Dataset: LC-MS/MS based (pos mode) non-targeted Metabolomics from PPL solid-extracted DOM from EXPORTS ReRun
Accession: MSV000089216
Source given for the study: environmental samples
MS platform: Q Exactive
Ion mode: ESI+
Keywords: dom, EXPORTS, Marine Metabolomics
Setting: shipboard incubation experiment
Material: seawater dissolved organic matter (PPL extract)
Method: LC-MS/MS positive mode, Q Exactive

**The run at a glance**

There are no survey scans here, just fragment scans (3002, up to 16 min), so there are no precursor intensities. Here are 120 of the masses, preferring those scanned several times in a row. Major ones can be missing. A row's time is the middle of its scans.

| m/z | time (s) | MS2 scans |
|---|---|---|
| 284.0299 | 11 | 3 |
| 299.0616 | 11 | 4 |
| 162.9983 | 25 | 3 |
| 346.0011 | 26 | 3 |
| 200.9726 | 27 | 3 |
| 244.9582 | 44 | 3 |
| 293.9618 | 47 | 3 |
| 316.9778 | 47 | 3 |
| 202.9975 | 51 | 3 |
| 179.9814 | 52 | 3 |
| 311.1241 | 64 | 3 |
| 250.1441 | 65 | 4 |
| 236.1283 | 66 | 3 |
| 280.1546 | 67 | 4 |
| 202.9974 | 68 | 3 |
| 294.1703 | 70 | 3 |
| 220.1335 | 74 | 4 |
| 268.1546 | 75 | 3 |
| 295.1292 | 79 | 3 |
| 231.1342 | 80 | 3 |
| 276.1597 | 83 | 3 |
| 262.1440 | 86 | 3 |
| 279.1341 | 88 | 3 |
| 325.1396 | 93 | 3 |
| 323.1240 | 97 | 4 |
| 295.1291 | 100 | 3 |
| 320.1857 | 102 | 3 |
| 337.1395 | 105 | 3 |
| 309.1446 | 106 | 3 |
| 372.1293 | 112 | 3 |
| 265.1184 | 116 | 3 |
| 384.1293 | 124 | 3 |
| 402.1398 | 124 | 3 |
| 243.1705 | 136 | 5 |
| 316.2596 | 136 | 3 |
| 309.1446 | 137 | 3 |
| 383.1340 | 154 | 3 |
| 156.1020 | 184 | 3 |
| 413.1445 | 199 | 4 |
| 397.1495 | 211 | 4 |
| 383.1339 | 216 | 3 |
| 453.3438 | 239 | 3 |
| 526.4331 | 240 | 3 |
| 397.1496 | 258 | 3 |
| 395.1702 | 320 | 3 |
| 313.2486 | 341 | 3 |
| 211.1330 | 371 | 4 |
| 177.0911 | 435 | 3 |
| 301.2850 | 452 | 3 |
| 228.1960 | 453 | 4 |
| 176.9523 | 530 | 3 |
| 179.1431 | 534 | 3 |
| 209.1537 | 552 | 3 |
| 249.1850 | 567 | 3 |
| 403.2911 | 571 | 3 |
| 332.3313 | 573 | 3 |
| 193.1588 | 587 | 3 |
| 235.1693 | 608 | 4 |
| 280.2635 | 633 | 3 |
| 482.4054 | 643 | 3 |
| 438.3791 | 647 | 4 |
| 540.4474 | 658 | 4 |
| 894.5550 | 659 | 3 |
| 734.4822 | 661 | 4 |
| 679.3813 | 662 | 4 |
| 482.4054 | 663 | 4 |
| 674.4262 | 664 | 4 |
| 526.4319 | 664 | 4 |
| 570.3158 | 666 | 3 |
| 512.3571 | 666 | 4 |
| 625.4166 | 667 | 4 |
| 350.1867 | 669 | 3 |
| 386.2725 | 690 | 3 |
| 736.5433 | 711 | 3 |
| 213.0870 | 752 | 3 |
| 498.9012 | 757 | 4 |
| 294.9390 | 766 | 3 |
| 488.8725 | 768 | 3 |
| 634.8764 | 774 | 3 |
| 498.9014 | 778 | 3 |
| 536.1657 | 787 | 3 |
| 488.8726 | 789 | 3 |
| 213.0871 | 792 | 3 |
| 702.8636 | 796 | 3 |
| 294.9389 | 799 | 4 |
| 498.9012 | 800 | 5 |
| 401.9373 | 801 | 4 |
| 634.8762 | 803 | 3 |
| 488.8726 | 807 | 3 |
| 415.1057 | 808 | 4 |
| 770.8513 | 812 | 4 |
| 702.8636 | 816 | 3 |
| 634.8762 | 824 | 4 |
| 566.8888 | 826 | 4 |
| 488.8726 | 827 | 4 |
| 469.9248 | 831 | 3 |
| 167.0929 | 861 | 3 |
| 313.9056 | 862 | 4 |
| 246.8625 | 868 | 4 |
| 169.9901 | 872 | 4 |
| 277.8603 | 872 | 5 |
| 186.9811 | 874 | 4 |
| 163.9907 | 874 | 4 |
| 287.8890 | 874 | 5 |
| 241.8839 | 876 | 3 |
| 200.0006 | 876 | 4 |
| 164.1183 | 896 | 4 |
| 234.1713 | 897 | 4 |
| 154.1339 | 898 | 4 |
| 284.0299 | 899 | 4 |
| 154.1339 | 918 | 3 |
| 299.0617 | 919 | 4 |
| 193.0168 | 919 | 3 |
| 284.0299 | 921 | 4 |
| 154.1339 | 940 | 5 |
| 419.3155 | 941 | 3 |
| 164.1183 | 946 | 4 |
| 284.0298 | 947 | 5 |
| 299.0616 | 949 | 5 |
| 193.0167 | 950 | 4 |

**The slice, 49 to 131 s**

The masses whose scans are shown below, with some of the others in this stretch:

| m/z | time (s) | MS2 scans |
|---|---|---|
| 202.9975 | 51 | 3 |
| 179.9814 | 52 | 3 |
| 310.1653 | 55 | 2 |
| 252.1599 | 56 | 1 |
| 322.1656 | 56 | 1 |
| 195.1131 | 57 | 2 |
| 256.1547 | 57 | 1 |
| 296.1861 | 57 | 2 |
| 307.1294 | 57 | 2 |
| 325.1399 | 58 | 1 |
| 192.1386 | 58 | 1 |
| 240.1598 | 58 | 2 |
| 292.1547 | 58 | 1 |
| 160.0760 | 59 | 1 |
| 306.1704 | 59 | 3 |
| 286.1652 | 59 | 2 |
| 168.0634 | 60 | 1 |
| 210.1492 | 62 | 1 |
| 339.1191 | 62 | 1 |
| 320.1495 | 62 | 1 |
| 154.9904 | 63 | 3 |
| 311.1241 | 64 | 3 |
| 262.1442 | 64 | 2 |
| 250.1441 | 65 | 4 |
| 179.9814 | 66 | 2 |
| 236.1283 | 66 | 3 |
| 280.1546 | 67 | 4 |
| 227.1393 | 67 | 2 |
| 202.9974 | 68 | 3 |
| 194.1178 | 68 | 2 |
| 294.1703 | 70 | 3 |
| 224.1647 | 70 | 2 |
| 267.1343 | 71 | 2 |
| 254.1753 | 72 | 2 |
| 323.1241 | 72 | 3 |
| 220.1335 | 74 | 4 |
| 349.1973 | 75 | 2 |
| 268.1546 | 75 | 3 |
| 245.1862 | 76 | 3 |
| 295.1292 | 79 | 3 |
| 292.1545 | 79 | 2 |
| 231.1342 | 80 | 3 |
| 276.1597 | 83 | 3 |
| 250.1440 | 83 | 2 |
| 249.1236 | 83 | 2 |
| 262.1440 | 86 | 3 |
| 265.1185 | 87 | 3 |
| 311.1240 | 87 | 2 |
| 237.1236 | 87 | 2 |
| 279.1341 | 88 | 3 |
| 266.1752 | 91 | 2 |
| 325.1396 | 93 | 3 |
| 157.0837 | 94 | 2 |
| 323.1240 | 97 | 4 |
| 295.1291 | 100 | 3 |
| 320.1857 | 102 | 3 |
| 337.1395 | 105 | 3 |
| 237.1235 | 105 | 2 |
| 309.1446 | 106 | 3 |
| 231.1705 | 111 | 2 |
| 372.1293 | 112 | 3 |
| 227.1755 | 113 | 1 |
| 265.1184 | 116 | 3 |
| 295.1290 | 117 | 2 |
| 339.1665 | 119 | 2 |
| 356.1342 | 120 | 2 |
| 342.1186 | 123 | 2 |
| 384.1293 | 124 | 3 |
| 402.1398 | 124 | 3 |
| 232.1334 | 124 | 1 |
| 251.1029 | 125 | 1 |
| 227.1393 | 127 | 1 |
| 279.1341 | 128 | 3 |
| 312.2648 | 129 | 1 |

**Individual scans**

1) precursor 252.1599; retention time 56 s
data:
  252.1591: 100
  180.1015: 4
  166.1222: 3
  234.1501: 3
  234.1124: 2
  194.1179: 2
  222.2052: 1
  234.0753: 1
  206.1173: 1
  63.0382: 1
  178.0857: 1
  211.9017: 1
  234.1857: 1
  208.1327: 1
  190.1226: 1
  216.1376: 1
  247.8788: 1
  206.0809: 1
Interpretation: Ion formula probably C14H22NO3+. (p = 0.51).
Fragment ions:
  252.1591: C14H22NO3+ (precursor)
  234.1501: C14H20NO2+ loss of H2O
  206.1173: C12H16NO2+ loss of C2H6O
  194.1179: C11H16NO2+ loss of C3H6O
  190.1226: C12H16NO+ loss of C2H6O2
  180.1015: C10H14NO2+ loss of C4H8O
  166.1222: C10H16NO+ loss of C4H6O2

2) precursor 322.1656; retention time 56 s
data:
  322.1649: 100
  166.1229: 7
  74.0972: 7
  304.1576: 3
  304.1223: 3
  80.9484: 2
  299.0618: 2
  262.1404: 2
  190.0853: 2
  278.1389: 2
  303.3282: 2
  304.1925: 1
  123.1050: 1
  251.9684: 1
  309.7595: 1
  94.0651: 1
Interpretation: Ion formula probably C17H24NO5+. A better scan would help confirm this.

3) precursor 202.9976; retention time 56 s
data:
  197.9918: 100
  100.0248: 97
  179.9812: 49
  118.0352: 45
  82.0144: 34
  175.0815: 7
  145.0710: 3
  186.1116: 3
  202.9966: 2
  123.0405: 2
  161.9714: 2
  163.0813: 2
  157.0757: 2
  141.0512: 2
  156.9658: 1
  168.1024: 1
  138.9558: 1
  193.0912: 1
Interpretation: Likely magnesium adduct ion: MgC4H7N2O4S+. (p = 0.50)

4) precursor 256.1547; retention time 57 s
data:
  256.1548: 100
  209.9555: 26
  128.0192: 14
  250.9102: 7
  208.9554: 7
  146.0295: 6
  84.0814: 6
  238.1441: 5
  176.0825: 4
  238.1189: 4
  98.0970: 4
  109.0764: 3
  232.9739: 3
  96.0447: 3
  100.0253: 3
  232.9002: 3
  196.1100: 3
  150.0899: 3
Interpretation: Ion formula probably C13H22NO4+. A better scan would help confirm this.

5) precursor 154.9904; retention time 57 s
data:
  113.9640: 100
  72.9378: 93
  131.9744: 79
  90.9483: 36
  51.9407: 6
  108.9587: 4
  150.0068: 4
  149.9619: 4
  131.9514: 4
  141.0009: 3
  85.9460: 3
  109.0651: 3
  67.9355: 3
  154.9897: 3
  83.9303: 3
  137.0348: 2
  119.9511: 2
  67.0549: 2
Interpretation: Likely inorganic or metal-containing ion. (p = 0.80)

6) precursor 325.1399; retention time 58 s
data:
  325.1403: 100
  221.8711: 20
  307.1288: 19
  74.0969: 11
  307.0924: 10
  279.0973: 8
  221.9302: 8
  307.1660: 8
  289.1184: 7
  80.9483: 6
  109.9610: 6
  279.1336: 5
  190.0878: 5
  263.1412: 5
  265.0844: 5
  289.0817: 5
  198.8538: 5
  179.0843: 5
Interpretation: Ion formula probably C15H21N2O6+. A better scan would help confirm this.

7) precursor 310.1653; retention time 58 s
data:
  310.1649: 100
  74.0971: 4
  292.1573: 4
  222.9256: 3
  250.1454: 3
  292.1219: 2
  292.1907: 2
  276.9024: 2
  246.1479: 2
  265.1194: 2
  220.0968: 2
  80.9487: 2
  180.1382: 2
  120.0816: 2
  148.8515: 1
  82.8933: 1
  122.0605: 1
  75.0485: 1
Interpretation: Ion formula probably C16H24NO5+. A better scan would help confirm this.

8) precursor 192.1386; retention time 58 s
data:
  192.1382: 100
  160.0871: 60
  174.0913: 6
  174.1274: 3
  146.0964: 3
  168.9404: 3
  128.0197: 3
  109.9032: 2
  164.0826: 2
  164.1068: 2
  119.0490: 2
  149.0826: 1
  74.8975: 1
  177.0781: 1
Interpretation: Ion formula probably C12H18NO+.

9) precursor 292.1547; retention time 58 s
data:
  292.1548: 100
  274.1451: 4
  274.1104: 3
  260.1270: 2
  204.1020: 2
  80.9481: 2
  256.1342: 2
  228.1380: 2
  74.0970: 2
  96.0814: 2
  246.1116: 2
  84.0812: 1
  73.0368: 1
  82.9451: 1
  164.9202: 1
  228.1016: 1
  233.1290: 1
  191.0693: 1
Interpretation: Ion formula probably C16H22NO4+.

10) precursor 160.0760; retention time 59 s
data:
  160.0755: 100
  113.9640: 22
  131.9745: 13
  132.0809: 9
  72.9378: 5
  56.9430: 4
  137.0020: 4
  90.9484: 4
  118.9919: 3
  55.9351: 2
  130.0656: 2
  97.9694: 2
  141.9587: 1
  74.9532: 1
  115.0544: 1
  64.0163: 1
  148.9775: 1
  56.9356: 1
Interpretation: Ion formula probably C10H10NO+. The call may need more than this one scan.

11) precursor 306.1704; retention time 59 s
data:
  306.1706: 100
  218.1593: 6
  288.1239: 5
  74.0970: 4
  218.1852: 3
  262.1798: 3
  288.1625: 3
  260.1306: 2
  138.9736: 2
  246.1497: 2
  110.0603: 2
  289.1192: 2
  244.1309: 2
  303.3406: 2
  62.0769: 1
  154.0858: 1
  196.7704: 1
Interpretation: Ion formula probably C17H24NO4+. A better scan would help confirm this.

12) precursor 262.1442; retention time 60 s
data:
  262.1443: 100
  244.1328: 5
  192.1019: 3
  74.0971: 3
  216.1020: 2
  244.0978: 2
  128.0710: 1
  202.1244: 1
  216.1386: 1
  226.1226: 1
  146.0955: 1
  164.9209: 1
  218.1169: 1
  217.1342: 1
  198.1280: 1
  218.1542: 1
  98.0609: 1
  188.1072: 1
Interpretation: The ion is C15H20NO3+. (p = 1.00).
Fragment ions:
  262.1443: C15H20NO3+ (precursor)
  226.1226: C15H16NO+ loss of 2 H2O
  218.1542: C14H20NO+ loss of CO2
  216.1386: C14H18NO+ loss of CH2O2
  216.1020: C13H14NO2+ loss of C2H6O
  198.1280: C14H16N+ loss of CH2O2 + H2O
  192.1019: C11H14NO2+ loss of C4H6O
  188.1072: C12H14NO+ loss of C3H6O2
  128.0710: C6H10NO2+ loss of C9H10O
  98.0609: C5H8NO+ loss of C10H12O2
  74.0971: C4H12N+ loss of C11H8O3

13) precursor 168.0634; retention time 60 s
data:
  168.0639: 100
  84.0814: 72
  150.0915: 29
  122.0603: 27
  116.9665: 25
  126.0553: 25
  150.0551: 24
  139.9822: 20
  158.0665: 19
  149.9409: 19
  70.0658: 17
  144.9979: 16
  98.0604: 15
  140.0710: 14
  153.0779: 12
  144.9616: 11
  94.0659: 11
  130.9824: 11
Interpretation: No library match. No formula scored well. Small ions: 126.0553 C6H8NO2+, 98.0604 C5H8NO+, 84.0814 C5H10N+. Commonly read as 84.0814 (lysine or pipecolate immonium), though other structures fit.

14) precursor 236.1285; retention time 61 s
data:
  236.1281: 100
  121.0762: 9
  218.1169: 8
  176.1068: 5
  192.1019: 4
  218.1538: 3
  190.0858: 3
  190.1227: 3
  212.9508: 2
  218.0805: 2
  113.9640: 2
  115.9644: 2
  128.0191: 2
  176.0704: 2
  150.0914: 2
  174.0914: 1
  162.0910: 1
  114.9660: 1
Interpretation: The ion is C13H18NO3+. A better scan would help confirm this.

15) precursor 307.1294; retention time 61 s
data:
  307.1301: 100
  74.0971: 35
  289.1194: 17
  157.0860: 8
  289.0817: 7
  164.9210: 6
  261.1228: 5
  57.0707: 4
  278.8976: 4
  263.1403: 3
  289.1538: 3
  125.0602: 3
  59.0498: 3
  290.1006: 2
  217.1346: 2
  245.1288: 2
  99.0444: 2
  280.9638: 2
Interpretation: Ion formula probably C15H19N2O5+. A better scan would help confirm this. (p = 0.79).
Fragment ions:
  307.1301: C15H19N2O5+ (precursor)
  289.1194: C15H17N2O4+ loss of H2O
  263.1403: C14H19N2O3+ loss of CO2
  245.1288: C14H17N2O2+ loss of CH2O3
  217.1346: C13H17N2O+ loss of C2H2O4
  157.0860: C8H13O3+ loss of C7H6N2O2
  125.0602: C7H9O2+ loss of C8H10N2O3
  99.0444: C5H7O2+
  74.0971: C4H12N+
  59.0498: C3H7O+
  57.0707: C4H9+

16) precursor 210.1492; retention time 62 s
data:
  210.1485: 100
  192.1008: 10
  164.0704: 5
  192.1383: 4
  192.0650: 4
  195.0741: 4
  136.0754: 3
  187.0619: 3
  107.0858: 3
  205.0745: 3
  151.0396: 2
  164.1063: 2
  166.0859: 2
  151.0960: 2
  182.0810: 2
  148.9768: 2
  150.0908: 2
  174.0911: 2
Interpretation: The ion is C12H20NO2+. A better scan would help confirm this.

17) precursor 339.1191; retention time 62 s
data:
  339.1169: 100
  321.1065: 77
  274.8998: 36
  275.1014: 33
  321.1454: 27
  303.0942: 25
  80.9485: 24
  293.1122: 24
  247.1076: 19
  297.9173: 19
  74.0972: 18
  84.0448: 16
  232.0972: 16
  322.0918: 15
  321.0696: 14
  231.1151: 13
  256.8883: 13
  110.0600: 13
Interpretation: Ion formula probably C15H19N2O7+. A better scan would help confirm this.

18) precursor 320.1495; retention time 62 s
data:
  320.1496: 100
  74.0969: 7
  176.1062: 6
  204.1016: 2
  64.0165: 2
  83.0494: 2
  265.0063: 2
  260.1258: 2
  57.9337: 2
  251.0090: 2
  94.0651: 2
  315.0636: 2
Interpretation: Ion formula probably C17H22NO5+. (p = 0.52).
Fragment ions:
  320.1496: C17H22NO5+ (precursor)
  204.1016: C12H14NO2+ loss of C5H8O3
  94.0651: C6H8N+
  83.0494: C5H7O+
  74.0969: C4H12N+

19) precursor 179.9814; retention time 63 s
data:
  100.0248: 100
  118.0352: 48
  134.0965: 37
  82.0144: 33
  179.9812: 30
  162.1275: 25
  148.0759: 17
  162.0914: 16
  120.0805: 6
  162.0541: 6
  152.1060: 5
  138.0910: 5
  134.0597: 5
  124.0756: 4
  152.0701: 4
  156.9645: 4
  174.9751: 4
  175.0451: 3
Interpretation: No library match. No formula scored well. Neutral losses: SO3 to 100.0248.

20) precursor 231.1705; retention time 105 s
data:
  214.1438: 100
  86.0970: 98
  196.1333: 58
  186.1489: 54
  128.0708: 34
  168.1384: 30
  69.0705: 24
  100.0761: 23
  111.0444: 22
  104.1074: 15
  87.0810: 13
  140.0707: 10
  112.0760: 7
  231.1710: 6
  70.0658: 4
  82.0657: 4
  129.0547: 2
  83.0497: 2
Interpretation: The ion is C11H23N2O3+. (p = 1.00). Likely class: Fatty Acyls.
Fragment ions:
  231.1710: C11H23N2O3+ (precursor)
  214.1438: C11H20NO3+ loss of NH3
  196.1333: C11H18NO2+ loss of H2O + NH3
  186.1489: C10H20NO2+ loss of CH3NO
  168.1384: C10H18NO+ loss of CH5NO2
  128.0708: C6H10NO2+ loss of C5H13NO
  112.0760: C6H10NO+ loss of C5H13NO2
  111.0444: C6H7O2+
  104.1074: C5H14NO+ loss of C6H9NO2
  100.0761: C5H10NO+ loss of C6H13NO2
  87.0810: C5H11O+ loss of C6H12N2O2
  86.0970: C5H12N+ loss of C6H11NO3
  69.0705: C5H9+ loss of C6H14N2O3

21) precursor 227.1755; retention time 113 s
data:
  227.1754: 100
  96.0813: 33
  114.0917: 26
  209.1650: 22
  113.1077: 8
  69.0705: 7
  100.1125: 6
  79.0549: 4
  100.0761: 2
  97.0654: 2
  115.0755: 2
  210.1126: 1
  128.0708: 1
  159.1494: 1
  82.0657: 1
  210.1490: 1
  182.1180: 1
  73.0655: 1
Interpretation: The ion is C12H23N2O2+. (p = 0.99).
Fragment ions:
  227.1754: C12H23N2O2+ (precursor)
  209.1650: C12H21N2O+ loss of H2O
  115.0755: C6H11O2+ loss of C6H12N2
  114.0917: C6H12NO+ loss of C6H11NO
  113.1077: C6H13N2+ loss of C6H10O2
  100.1125: C6H14N+ loss of C6H9NO2
  100.0761: C5H10NO+ loss of C7H13NO
  97.0654: C6H9O+ loss of C6H14N2O
  96.0813: C6H10N+ loss of C6H13NO2
  79.0549: C6H7+ loss of C6H16N2O2
  69.0705: C5H9+ loss of C7H14N2O2

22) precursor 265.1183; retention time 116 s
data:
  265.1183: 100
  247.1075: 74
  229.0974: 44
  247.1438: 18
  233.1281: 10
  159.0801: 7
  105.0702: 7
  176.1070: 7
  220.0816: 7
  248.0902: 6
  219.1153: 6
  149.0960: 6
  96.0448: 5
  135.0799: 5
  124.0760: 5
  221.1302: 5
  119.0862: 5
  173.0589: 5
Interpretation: The ion is C13H17N2O4+. (p = 0.99).
Fragment ions:
  265.1183: C13H17N2O4+ (precursor)
  247.1075: C13H15N2O3+ loss of H2O
  229.0974: C13H13N2O2+ loss of 2 H2O
  176.1070: C11H14NO+ loss of C2H3NO3
  159.0801: C11H11O+ loss of C2H6N2O3
  149.0960: C10H13O+ loss of C3H4N2O3
  135.0799: C9H11O+ loss of C4H6N2O3
  124.0760: C7H10NO+ loss of C6H7NO3
  119.0862: C9H11+ loss of C4H6N2O4
  105.0702: C8H9+ loss of C5H8N2O4
  96.0448: C5H6NO+ loss of C8H11NO3

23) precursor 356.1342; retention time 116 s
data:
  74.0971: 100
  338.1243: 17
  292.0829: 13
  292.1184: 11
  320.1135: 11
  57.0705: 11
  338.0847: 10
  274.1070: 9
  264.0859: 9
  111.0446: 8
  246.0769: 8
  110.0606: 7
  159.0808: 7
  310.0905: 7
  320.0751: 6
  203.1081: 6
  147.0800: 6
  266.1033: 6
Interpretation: The ion is C16H22NO8+. (p = 0.94).
Fragment ions:
  338.1243: C16H20NO7+ loss of H2O
  320.1135: C16H18NO6+ loss of 2 H2O
  292.1184: C15H18NO5+ loss of CH2O2 + H2O
  292.0829: C14H14NO6+
  266.1033: C13H16NO5+ loss of C3H6O3
  246.0769: C13H12NO4+
  203.1081: C13H15O2+ loss of C3H7NO6
  159.0808: C11H11O+ loss of C5H11NO7
  147.0800: C10H11O+
  111.0446: C6H7O2+
  110.0606: C6H8NO+
  74.0971: C4H12N+
  57.0705: C4H9+

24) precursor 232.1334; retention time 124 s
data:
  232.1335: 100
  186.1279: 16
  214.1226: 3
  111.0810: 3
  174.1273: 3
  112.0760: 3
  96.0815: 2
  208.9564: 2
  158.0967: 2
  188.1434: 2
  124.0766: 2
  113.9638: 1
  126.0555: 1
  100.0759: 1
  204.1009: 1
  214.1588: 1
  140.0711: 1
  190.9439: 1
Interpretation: The ion is C14H18NO2+. (p = 0.98).
Fragment ions:
  232.1335: C14H18NO2+ (precursor)
  214.1226: C14H16NO+ loss of H2O
  188.1434: C13H18N+ loss of CO2
  186.1279: C13H16N+ loss of CH2O2
  174.1273: C12H16N+ loss of C2H2O2
  158.0967: C11H12N+ loss of C3H6O2
  140.0711: C7H10NO2+ loss of C7H8
  126.0555: C6H8NO2+ loss of C8H10
  124.0766: C7H10NO+ loss of C7H8O
  112.0760: C6H10NO+ loss of C8H8O
  111.0810: C7H11O+ loss of C7H7NO
  100.0759: C5H10NO+ loss of C9H8O
  96.0815: C6H10N+ loss of C8H8O2

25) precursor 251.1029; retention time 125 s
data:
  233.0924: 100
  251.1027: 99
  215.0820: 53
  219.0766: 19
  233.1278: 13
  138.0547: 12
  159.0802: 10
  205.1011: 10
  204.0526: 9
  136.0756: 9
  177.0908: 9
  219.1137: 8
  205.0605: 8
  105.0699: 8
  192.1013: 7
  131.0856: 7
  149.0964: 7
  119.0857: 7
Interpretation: The ion is C12H15N2O4+. (p = 0.98).
Fragment ions:
  251.1027: C12H15N2O4+ (precursor)
  233.0924: C12H13N2O3+ loss of H2O
  219.0766: C11H11N2O3+ loss of CH4O
  215.0820: C12H11N2O2+ loss of 2 H2O
  205.0605: C10H9N2O3+ loss of C2H6O
  177.0908: C11H13O2+ loss of CH2N2O2
  159.0802: C11H11O+ loss of CH4N2O3
  149.0964: C10H13O+ loss of C2H2N2O3
  138.0547: C7H8NO2+ loss of C5H7NO2
  136.0756: C8H10NO+ loss of C4H5NO3
  131.0856: C10H11+ loss of C2H4N2O4
  119.0857: C9H11+ loss of C3H4N2O4
  105.0699: C8H9+ loss of C4H6N2O4

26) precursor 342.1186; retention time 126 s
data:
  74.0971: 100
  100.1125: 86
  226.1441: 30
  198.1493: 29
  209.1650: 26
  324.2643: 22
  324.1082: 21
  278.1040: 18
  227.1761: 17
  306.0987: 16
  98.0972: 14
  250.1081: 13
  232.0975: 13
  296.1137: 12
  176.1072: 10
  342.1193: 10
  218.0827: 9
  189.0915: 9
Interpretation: Likely formula C15H19NO8 ([M+H]+, ion C15H20NO8+). (p = 0.87).
Fragment ions:
  342.1193: C15H20NO8+ (precursor)
  324.1082: C15H18NO7+ loss of H2O
  306.0987: C15H16NO6+ loss of 2 H2O
  296.1137: C14H18NO6+ loss of CH2O2
  278.1040: C14H16NO5+ loss of CH2O2 + H2O
  250.1081: C13H16NO4+ loss of C2H4O4
  232.0975: C13H14NO3+ loss of C2H6O5
  226.1441: C12H20NO3+ loss of C3O5
  218.0827: C12H12NO3+ loss of C3H8O5
  189.0915: C12H13O2+ loss of C3H7NO6
  176.1072: C11H14NO+ loss of C4H6O7
  100.1125: C6H14N+
  98.0972: C6H12N+
  74.0971: C4H12N+

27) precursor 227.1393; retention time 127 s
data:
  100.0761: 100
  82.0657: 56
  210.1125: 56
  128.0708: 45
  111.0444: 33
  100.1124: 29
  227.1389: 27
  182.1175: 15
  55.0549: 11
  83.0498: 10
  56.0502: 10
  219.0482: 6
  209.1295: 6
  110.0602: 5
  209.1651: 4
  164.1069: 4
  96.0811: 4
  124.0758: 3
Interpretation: Likely formula C11H18N2O3 ([M+H]+, ion C11H19N2O3+). (p = 0.72).
Fragment ions:
  227.1389: C11H19N2O3+ (precursor)
  210.1125: C11H16NO3+ loss of NH3
  209.1295: C11H17N2O2+ loss of H2O
  182.1175: C10H16NO2+ loss of CH3NO
  128.0708: C6H10NO2+ loss of C5H9NO
  111.0444: C6H7O2+ loss of C5H12N2O
  110.0602: C6H8NO+ loss of C5H11NO2
  100.1124: C6H14N+ loss of C5H5NO3
  100.0761: C5H10NO+ loss of C6H9NO2
  83.0498: C5H7O+ loss of C6H12N2O2
  82.0657: C5H8N+ loss of C6H11NO3
  56.0502: C3H6N+ loss of C8H13NO3
  55.0549: C4H7+ loss of C7H12N2O3

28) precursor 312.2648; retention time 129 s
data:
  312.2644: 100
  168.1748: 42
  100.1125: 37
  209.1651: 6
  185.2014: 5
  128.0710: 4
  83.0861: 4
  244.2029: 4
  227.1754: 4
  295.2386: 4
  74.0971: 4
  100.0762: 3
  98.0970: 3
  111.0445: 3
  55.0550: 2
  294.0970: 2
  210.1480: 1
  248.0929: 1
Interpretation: The ion is C17H34N3O2+. (p = 0.97).
Fragment ions:
  312.2644: C17H34N3O2+ (precursor)
  295.2386: C17H31N2O2+ loss of NH3
  244.2029: C12H26N3O2+ loss of C5H8
  227.1754: C12H23N2O2+ loss of C5H11N
  209.1651: C12H21N2O+ loss of C5H13NO
  185.2014: C11H25N2+ loss of C6H9NO2
  168.1748: C11H22N+ loss of C6H12N2O2
  128.0710: C6H10NO2+ loss of C11H24N2
  111.0445: C6H7O2+
  100.1125: C6H14N+
  100.0762: C5H10NO+
  98.0970: C6H12N+
  83.0861: C6H11+
  74.0971: C4H12N+
  55.0550: C4H7+

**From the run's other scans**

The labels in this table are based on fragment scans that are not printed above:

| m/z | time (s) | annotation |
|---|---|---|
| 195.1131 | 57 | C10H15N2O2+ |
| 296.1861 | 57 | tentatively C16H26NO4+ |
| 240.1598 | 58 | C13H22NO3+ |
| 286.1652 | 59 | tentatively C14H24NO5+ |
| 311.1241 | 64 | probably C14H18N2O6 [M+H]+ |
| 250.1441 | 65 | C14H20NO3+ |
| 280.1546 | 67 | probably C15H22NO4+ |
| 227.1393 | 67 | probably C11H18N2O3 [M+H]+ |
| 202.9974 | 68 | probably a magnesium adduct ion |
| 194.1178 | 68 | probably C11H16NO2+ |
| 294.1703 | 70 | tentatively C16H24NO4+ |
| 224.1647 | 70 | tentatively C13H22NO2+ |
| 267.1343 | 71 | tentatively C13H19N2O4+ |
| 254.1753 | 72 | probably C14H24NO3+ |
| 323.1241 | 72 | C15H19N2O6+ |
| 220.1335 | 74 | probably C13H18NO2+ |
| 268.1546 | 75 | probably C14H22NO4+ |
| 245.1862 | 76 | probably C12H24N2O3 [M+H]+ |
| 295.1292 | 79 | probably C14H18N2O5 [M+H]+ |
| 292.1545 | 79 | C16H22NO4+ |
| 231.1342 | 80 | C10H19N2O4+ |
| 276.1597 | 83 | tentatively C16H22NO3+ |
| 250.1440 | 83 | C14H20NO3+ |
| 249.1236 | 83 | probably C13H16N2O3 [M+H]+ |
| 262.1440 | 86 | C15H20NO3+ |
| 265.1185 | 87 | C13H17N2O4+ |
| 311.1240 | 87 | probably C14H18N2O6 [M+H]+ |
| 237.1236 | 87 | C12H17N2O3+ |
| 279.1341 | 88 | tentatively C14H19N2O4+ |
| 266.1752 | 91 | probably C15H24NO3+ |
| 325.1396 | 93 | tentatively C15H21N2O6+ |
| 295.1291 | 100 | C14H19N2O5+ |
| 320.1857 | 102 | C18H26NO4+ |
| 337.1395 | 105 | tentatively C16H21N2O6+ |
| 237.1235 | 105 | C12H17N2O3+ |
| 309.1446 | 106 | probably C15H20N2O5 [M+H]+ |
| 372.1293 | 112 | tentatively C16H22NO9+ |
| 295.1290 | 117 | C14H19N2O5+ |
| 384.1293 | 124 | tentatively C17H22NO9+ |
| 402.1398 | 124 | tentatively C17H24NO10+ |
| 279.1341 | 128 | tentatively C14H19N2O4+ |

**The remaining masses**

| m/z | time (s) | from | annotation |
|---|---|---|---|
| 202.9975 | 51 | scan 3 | probably a magnesium adduct ion |
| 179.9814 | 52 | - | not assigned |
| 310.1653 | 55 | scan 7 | tentatively C16H24NO5+ |
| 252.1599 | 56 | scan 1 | tentatively C14H22NO3+ |
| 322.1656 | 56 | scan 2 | tentatively C17H24NO5+ |
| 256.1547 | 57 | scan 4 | tentatively C13H22NO4+ |
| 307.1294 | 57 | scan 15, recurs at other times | tentatively C15H19N2O5+ (perhaps background, or a peak's tail) |
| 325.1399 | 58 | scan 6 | tentatively C15H21N2O6+ |
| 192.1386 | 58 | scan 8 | tentatively C12H18NO+ |
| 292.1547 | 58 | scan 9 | tentatively C16H22NO4+ |
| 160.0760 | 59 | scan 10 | tentatively C10H10NO+ |
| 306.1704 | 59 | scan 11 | tentatively C17H24NO4+ |
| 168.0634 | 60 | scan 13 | not assigned |
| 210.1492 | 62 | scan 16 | probably C12H20NO2+ |
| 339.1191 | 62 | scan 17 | tentatively C15H19N2O7+ |
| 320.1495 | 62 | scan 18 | tentatively C17H22NO5+ |
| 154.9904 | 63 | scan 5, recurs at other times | probably an inorganic or metal-containing ion (perhaps background, or a peak's tail) |
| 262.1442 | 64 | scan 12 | C15H20NO3+ |
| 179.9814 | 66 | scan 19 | not assigned |
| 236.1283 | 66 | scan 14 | probably C13H18NO3+ |
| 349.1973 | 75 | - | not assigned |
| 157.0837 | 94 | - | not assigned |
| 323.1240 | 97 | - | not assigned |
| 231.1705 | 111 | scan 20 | C11H23N2O3+ |
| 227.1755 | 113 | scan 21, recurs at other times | C12H23N2O2+ (perhaps background, or a peak's tail) |
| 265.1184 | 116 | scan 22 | C13H17N2O4+ |
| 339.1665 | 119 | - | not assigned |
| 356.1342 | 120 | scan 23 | C16H22NO8+ |
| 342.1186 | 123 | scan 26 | probably C15H19NO8 [M+H]+ |
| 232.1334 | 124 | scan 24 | C14H18NO2+ |
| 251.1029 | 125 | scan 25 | C12H15N2O4+ |
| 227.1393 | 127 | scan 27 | probably C11H18N2O3 [M+H]+ |
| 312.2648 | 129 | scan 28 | C17H34N3O2+ |